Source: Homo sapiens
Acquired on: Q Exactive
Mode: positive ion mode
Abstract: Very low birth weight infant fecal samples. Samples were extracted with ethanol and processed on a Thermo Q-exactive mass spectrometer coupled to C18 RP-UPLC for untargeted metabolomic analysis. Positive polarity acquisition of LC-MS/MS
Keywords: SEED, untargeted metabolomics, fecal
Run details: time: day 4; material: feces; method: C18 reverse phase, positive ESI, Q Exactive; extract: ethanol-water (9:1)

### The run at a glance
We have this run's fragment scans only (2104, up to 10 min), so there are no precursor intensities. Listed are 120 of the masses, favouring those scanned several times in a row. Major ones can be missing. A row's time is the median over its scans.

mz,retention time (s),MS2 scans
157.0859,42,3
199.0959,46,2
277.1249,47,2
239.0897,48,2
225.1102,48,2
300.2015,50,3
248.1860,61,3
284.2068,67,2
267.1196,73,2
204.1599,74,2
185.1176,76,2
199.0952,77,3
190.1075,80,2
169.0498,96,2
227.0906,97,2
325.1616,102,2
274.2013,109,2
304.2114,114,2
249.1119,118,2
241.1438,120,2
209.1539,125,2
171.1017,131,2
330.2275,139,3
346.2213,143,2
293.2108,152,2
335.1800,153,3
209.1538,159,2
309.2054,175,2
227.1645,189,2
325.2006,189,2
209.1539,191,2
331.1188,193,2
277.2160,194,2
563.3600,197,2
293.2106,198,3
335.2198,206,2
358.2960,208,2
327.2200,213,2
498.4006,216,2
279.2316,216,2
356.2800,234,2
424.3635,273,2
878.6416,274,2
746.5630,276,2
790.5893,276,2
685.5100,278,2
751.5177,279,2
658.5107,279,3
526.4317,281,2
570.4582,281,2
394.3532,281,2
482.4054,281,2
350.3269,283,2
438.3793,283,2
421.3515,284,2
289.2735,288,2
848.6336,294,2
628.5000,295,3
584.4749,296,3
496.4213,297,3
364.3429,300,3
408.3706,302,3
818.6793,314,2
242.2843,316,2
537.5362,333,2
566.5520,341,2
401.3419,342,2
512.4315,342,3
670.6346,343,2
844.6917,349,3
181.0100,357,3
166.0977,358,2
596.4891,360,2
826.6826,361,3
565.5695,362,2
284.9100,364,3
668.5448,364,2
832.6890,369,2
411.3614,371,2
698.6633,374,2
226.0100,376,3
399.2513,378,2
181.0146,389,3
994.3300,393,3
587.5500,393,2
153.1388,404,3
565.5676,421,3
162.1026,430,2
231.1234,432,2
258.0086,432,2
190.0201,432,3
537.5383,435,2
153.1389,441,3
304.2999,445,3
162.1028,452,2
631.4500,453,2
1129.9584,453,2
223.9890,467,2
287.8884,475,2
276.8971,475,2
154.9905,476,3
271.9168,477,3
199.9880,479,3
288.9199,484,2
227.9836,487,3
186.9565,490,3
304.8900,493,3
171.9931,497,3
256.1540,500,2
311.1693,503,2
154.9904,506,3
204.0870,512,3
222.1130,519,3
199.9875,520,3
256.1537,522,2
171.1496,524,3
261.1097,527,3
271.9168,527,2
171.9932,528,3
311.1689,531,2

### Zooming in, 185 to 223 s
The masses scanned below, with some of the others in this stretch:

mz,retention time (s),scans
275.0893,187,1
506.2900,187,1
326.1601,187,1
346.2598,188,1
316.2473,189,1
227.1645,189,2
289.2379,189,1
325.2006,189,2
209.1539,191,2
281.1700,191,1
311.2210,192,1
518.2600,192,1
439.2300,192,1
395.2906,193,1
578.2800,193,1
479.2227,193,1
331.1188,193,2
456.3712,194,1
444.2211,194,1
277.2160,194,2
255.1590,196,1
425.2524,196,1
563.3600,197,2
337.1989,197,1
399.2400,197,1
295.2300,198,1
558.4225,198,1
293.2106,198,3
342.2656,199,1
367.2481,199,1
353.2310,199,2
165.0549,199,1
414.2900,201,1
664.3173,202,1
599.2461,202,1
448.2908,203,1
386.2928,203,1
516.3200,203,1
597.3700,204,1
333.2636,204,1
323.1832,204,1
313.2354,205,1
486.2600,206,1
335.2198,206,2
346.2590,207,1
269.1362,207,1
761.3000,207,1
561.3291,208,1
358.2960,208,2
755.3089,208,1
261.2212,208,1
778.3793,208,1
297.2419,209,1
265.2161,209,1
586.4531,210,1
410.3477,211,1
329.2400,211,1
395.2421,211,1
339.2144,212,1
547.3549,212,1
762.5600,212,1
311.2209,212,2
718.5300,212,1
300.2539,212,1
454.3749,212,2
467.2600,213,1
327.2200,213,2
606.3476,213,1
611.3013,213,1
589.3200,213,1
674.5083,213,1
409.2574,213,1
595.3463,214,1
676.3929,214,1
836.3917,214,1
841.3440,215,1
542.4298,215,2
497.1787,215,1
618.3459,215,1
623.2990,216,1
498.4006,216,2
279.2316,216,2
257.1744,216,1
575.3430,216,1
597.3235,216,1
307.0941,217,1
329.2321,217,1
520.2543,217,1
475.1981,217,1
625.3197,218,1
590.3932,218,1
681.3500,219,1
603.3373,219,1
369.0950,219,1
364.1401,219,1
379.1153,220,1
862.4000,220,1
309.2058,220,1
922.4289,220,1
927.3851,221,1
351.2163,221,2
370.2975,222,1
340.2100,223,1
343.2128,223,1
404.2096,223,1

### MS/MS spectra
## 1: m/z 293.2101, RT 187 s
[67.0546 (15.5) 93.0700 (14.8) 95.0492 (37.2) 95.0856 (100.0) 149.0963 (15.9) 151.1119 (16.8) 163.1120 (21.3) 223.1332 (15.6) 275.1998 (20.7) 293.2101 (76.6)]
The ion is C18H29O3+.

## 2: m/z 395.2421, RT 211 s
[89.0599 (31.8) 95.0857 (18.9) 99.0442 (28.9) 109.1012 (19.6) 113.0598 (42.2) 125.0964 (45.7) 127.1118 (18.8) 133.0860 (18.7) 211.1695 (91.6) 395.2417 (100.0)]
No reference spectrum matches. Tentative formulas, best first: C22H35O6+, score 0.52. Low-mass fragments fit 109.1012 C8H13+, 95.0857 C7H11+, 89.0599 C4H9O2+. Possible markers: 89.0599 (polyethylene glycol unit).

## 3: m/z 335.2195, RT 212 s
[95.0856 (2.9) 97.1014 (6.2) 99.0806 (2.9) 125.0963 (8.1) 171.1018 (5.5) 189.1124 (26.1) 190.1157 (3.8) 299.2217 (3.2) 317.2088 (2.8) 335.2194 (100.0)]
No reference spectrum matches. Tentative formulas, best first: C18H32NaO4+, score 0.16; C15H31N2O6+, score 0.09. Losses from the precursor: H2O to 317.2088. Low-mass fragments fit 97.1014 C7H13+, 95.0856 C7H11+.

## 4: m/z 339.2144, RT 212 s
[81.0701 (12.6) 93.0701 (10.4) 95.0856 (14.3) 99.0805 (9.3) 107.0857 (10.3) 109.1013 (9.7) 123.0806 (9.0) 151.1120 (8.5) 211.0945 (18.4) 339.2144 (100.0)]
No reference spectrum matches. No formula scored well. Low-mass fragments fit 109.1013 C8H13+, 107.0857 C8H11+, 95.0856 C7H11+, 93.0701 C7H9+, 81.0701 C6H9+.

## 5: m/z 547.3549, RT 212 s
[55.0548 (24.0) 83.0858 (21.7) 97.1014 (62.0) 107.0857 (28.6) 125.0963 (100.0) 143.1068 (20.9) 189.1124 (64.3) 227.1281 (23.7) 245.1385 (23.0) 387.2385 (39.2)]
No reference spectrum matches. No formula scored well. Low-mass fragments fit 107.0857 C8H11+, 97.1014 C7H13+, 83.0858 C6H11+, 55.0548 C4H7+.

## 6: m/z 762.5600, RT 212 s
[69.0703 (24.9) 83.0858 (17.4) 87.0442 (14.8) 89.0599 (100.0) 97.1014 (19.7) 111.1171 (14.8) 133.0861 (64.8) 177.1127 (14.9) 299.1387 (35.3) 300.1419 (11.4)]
Ion formula probably C37H80NO14+.

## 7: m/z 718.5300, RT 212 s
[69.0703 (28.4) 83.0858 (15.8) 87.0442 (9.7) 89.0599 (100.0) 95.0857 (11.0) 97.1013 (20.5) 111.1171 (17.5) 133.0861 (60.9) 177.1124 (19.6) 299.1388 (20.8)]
[M+NH4]+ of C35H72O13; a weak lead is CCCCCCCCCCCOCCOCCOCCOCCOCCOCCOCCOCCOCCOCCOCCOCCO or something close to it.
Candidates for C35H72O13 [M+NH4]+, with the chance of each:
  CCCCCCCCCCCOCCOCCOCCOCCOCCOCCOCCOCCOCCOCCOCCOCCO: 0.24
  something else: 0.76

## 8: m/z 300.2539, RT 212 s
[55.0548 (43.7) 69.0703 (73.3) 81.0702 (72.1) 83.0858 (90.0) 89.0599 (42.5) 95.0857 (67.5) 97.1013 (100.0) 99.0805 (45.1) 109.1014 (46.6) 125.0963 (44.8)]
Ion formula probably C17H34NO3+.

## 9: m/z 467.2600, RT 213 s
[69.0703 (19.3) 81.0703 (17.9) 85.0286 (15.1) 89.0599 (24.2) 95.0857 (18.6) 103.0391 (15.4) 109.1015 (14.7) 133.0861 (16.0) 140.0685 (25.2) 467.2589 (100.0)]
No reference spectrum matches. No formula scored well. Low-mass fragments fit 103.0391 C4H7O3+, 95.0857 C7H11+, 89.0599 C4H9O2+, 81.0703 C6H9+, 69.0703 C5H9+. Possible markers: 89.0599 (polyethylene glycol unit).

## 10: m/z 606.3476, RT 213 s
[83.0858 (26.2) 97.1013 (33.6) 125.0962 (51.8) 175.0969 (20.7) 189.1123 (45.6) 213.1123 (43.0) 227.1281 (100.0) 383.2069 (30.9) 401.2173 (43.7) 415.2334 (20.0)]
Ion formula probably C29H52NO12+.

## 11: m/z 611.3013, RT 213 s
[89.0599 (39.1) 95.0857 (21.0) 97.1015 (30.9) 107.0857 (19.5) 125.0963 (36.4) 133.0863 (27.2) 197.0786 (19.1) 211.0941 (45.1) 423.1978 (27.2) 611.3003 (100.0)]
Ion formula probably C29H48NaO12+.

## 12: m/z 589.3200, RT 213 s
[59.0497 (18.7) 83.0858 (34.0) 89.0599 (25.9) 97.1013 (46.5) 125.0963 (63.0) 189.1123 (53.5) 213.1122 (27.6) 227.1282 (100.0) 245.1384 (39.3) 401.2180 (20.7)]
Ion formula probably C29H49O12+.

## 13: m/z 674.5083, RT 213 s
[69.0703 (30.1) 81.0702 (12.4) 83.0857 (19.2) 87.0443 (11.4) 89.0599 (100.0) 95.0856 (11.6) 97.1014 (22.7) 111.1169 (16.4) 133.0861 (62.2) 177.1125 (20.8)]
[M+NH4]+ of C33H68O12; a weak lead is CCCCCCCCCCCOCCOCCOCCOCCOCCOCCOCCOCCOCCOCCOCCO or something close to it.

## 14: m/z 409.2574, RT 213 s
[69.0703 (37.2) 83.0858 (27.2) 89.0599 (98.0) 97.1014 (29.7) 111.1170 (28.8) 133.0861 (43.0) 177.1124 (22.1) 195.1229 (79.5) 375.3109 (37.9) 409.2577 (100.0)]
Ion formula probably C21H38NaO6+. This ion alone may not settle the call.

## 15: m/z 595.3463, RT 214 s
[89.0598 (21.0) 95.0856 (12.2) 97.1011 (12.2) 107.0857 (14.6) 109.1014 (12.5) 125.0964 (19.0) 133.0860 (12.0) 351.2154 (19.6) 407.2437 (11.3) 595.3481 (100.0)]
Ion formula probably C32H51O10+. A better scan would help confirm this.

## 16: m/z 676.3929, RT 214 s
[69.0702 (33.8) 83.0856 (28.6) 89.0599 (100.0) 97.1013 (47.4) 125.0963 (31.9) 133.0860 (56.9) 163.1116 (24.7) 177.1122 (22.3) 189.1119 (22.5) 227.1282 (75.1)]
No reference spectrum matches. Tentative formulas, best first: C33H58NO13+, score 0.10. Low-mass fragments fit 97.1013 C7H13+, 89.0599 C4H9O2+, 83.0856 C6H11+, 69.0702 C5H9+. Possible markers: 89.0599 (polyethylene glycol unit).

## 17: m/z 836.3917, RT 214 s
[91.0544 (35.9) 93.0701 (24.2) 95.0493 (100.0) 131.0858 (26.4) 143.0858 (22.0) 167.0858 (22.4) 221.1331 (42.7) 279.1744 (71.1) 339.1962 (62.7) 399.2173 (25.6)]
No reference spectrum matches. No formula scored well. Low-mass fragments fit 143.0858 C11H11+, 131.0858 C10H11+, 93.0701 C7H9+, 91.0544 C7H7+. Possible markers: 91.0544 (benzyl or tropylium).

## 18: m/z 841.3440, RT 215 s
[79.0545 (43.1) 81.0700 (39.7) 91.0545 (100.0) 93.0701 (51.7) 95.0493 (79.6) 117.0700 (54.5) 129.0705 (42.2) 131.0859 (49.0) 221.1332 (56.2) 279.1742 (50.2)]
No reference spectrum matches. No formula scored well. Low-mass fragments fit 131.0859 C10H11+, 117.0700 C9H9+, 93.0701 C7H9+, 91.0545 C7H7+, 79.0545 C6H7+. Possible markers: 91.0545 (benzyl or tropylium).

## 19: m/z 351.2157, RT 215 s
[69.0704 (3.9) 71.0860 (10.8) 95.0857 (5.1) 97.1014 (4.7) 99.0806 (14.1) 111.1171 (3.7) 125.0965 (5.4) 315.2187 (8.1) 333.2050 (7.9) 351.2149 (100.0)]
Ion formula probably C20H31O5+. A better scan would help confirm this.

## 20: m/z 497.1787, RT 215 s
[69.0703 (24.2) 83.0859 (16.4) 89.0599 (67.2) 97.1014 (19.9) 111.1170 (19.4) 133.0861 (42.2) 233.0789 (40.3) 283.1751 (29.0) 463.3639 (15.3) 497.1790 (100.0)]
C25H30NaO9+; most likely C25H30O9 as [M+Na]+. No structure assigned. A better scan would help confirm this.

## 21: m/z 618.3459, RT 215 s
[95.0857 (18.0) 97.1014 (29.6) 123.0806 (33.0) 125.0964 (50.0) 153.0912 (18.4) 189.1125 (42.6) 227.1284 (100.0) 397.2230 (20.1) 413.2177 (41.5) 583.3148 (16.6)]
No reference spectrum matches. Tentative formulas, best first: C30H52NO12+, score 0.11. Low-mass fragments fit 97.1014 C7H13+, 95.0857 C7H11+.

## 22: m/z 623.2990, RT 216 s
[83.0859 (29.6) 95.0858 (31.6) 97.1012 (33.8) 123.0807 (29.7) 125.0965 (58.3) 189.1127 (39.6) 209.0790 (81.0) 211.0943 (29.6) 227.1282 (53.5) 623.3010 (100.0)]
Ion formula probably C30H48NaO12+.

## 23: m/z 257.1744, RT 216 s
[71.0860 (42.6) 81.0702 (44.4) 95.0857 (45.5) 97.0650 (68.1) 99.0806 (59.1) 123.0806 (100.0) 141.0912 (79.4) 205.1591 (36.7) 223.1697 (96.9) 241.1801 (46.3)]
Ion formula probably C14H25O4+.

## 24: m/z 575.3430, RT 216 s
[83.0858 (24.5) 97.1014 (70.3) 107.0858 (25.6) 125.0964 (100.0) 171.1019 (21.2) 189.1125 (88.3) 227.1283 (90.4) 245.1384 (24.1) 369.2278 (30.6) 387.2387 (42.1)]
Ion formula probably C29H51O11+.

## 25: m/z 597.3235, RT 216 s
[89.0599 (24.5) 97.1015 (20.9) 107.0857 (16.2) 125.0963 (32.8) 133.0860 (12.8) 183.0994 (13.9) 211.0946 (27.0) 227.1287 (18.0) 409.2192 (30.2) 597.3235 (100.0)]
Ion formula probably C29H50NaO11+.

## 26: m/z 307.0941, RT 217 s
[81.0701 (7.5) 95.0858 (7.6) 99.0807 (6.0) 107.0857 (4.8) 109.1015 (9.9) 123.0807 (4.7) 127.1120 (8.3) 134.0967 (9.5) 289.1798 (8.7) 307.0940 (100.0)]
C17H16NaO4+; most likely C17H16O4 as [M+Na]+. No structure assigned.

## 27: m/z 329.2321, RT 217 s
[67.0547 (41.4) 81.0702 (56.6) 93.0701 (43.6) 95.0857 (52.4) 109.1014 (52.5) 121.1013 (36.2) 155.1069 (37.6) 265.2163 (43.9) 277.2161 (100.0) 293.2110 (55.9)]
The ion is C18H33O5+.

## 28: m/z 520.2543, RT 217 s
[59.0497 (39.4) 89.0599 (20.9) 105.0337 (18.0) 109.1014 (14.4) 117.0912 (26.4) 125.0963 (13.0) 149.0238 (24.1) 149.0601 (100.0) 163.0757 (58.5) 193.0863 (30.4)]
Ion formula probably C27H38NO9+.

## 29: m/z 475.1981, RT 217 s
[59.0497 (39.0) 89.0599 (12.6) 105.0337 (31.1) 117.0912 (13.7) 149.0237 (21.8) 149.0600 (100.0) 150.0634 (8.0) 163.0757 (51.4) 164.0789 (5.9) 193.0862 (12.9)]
Elutes with scan 20, and together they fit one molecule, C25H30O9, as [M+Na]+ there and [M+H]+ here. [M+H]+ of C25H30O9; a weak lead is O=C(OCCOCCOCCOCCOCCOC(=O)c1ccccc1)C(=O)c1ccccc1 or something close to it.
Candidates for C25H30O9 [M+H]+, with the chance of each:
  O=C(OCCOCCOCCOCCOCCOC(=O)c1ccccc1)C(=O)c1ccccc1: 0.16
  something else: 0.84

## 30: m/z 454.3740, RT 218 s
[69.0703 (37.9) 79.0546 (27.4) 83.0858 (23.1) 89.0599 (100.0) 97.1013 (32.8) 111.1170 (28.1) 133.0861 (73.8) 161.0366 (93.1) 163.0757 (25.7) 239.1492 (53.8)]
C23H52NO7+; most likely C23H48O7 as [M+NH4]+. No structure assigned. A better scan would help confirm this.

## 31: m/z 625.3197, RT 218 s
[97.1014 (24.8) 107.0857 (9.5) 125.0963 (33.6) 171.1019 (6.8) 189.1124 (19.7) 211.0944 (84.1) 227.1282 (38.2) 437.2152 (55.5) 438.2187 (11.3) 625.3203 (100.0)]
Ion formula probably C30H50NaO12+.

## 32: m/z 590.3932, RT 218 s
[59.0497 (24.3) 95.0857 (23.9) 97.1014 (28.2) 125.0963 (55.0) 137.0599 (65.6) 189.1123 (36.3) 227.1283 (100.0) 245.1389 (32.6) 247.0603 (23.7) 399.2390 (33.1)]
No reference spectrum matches. Tentative formulas, best first: C30H56NO10+, score 0.13. Low-mass fragments fit 97.1014 C7H13+, 95.0857 C7H11+, 59.0497 C3H7O+.

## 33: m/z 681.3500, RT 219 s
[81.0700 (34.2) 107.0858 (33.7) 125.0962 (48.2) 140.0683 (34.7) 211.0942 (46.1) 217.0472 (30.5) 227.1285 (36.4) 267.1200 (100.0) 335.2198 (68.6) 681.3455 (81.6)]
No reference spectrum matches. No formula scored well. Low-mass fragments fit 107.0858 C8H11+, 81.0700 C6H9+.

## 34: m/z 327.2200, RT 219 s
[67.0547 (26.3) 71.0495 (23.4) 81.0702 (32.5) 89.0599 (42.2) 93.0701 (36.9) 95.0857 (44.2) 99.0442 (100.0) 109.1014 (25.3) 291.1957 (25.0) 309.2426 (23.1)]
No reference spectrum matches. No formula scored well. Low-mass fragments fit 95.0857 C7H11+, 93.0701 C7H9+, 89.0599 C4H9O2+, 81.0702 C6H9+, 67.0547 C5H7+. Possible markers: 89.0599 (polyethylene glycol unit).

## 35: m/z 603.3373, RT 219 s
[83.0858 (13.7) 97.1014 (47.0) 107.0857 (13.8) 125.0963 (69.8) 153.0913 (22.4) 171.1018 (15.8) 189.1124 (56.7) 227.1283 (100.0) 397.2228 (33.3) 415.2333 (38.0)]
Ion formula probably C30H51O12+.

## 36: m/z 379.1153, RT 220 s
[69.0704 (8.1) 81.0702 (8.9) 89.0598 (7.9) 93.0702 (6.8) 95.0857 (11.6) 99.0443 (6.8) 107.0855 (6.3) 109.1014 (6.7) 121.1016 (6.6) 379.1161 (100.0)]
C20H20NaO6+; most likely C20H20O6 as [M+Na]+. No structure assigned.
Candidates for C20H20O6 [M+Na]+, with the chance of each:
  Pluviatilol, COc1cc(C2OCC3C(c4ccc5c(c4)OCO5)OCC23)ccc1O: 0.15
  something else: 0.85

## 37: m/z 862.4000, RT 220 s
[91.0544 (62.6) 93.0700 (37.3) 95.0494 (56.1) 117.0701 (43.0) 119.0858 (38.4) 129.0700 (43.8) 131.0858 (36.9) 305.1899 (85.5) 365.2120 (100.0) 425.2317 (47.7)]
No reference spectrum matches. No formula scored well. Low-mass fragments fit 129.0700 C10H9+, 119.0858 C9H11+, 117.0701 C9H9+, 93.0700 C7H9+, 91.0544 C7H7+. Possible markers: 91.0544 (benzyl or tropylium).

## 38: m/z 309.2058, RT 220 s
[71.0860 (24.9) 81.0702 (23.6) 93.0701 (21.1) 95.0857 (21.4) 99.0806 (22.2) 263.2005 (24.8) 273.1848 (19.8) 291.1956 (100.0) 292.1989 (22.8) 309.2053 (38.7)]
Tentatively the lipid FA 18:4;O2 (C18H28O4, [M+H]+).

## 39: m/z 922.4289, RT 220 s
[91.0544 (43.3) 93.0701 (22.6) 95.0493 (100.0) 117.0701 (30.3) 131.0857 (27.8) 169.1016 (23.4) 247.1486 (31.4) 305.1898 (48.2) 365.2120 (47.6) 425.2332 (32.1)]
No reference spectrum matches. No formula scored well. Low-mass fragments fit 169.1016 C13H13+, 131.0857 C10H11+, 117.0701 C9H9+, 93.0701 C7H9+, 91.0544 C7H7+. Possible markers: 91.0544 (benzyl or tropylium).

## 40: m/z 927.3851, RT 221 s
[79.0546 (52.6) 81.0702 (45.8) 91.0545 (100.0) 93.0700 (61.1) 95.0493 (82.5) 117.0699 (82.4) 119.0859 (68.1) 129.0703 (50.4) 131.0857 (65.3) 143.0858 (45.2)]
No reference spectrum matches. No formula scored well. Low-mass fragments fit 131.0857 C10H11+, 119.0859 C9H11+, 117.0699 C9H9+, 93.0700 C7H9+, 91.0545 C7H7+. Possible markers: 91.0545 (benzyl or tropylium).

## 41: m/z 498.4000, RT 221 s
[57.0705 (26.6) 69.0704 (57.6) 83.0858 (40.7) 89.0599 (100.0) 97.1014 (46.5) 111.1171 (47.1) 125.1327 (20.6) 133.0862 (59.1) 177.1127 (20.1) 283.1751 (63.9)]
C25H56NO8+; most likely C25H52O8 as [M+NH4]+. No structure assigned.
Candidates for C25H52O8 [M+NH4]+, with the chance of each:
  CCCCCCCCCCCC(O)COCCOCCOCCOCCOCCOCCO (in silico): 0.10
  CCCCCCCCCCCOCCOCCOCCOCCOCCOCCOCCO: 0.04
  something else: 0.86

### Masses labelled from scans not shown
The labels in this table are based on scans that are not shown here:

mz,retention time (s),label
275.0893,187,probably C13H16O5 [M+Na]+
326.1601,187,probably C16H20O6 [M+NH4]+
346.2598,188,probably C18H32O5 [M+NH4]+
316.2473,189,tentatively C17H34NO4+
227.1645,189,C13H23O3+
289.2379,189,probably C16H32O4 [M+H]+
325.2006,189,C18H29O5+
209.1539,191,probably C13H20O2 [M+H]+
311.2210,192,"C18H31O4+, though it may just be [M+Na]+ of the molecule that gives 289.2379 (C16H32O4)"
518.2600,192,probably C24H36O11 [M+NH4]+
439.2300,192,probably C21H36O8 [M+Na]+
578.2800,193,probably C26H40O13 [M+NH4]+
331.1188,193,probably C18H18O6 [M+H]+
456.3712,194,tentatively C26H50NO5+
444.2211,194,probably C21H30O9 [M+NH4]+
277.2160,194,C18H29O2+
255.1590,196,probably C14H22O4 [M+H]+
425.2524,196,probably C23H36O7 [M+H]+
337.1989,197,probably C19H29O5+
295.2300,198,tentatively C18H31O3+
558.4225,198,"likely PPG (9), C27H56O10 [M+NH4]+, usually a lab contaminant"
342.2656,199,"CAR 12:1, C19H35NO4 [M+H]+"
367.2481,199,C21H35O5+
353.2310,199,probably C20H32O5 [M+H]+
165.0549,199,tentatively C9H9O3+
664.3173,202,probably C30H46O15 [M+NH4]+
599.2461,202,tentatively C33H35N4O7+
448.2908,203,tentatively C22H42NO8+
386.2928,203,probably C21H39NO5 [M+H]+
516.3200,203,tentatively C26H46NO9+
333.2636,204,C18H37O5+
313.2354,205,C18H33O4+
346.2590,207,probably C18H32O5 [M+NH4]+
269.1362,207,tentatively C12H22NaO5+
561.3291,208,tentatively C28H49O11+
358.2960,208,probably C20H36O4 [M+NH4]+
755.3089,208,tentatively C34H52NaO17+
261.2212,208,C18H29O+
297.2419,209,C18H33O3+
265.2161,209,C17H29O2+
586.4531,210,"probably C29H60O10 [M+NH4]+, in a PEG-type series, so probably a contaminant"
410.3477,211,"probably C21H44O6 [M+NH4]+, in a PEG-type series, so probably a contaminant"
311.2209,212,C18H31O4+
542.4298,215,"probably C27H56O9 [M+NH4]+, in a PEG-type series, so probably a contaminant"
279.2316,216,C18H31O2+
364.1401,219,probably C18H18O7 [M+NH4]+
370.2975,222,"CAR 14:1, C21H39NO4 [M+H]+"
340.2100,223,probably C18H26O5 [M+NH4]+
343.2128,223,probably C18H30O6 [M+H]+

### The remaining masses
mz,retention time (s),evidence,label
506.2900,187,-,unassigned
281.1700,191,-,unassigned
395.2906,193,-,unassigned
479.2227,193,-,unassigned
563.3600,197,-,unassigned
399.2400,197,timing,probably [M+H-H2O]+ of the molecule that gives 439.2300 (C21H36O8)
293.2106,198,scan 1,C18H29O3+
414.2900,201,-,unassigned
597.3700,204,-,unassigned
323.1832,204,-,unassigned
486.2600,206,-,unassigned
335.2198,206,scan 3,unassigned
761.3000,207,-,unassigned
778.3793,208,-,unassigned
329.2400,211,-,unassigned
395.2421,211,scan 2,unassigned
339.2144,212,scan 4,unassigned
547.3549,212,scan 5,unassigned
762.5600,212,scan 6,tentatively C37H80NO14+
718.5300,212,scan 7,"tentatively CCCCCCCCCCCOCCOCCOCCOCCOCCOCCOCCOCCOCCOCCOCCOCCO or an isomer, C35H72O13 [M+NH4]+, usually a lab contaminant"
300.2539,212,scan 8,tentatively C17H34NO3+
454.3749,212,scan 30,"probably C23H48O7 [M+NH4]+, in a PEG-type series, so probably a contaminant"
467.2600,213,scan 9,unassigned
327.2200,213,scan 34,unassigned
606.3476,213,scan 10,tentatively C29H52NO12+
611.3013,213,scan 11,tentatively C29H48NaO12+
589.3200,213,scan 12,tentatively C29H49O12+
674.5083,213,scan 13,"tentatively CCCCCCCCCCCOCCOCCOCCOCCOCCOCCOCCOCCOCCOCCOCCO or an isomer, C33H68O12 [M+NH4]+, usually a lab contaminant"
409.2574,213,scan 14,tentatively C21H38NaO6+
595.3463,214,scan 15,tentatively C32H51O10+
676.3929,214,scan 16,unassigned
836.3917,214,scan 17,unassigned
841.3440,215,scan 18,unassigned
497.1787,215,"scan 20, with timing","probably [M+Na]+ of the molecule that gives 475.1981 (C25H30O9), usually a lab contaminant"
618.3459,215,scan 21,unassigned
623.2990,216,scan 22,tentatively C30H48NaO12+
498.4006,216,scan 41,"probably C25H52O8 [M+NH4]+, in a PEG-type series, so probably a contaminant"
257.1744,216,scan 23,tentatively C14H25O4+
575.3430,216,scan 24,tentatively C29H51O11+
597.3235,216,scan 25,tentatively C29H50NaO11+
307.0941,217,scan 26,probably C17H16O4 [M+Na]+
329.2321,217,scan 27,C18H33O5+
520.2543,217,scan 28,tentatively C27H38NO9+
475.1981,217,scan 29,"tentatively O=C(OCCOCCOCCOCCOCCOC(=O)c1ccccc1)C(=O)c1ccccc1 or an isomer, C25H30O9 [M+H]+, usually a lab contaminant"
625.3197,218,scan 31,tentatively C30H50NaO12+
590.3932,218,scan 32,unassigned
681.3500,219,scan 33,unassigned
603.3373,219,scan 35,tentatively C30H51O12+
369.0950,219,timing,probably [M+Na]+ of the molecule that gives 364.1401 (C18H18O7)
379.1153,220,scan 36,probably C20H20O6 [M+Na]+
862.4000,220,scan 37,unassigned
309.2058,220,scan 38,"tentatively FA 18:4;O2, C18H28O4 [M+H]+"
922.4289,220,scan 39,unassigned
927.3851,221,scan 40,unassigned
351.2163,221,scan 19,tentatively C20H31O5+
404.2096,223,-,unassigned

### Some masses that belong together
- At 192 s, 2 masses probably come from one molecule, C21H36O8: 439.2300 [M+Na]+ and 399.2400 [M+H-H2O]+.
- At 217 s, 2 masses probably come from one molecule, tentatively O=C(OCCOCCOCCOCCOCCOC(=O)c1ccccc1)C(=O)c1ccccc1 or an isomer (C25H30O9), usually a lab contaminant: 475.1981 [M+H]+ and 497.1787 [M+Na]+.
- At 219 s, 2 masses probably come from one molecule, C18H18O7: 364.1401 [M+NH4]+ and 369.0950 [M+Na]+.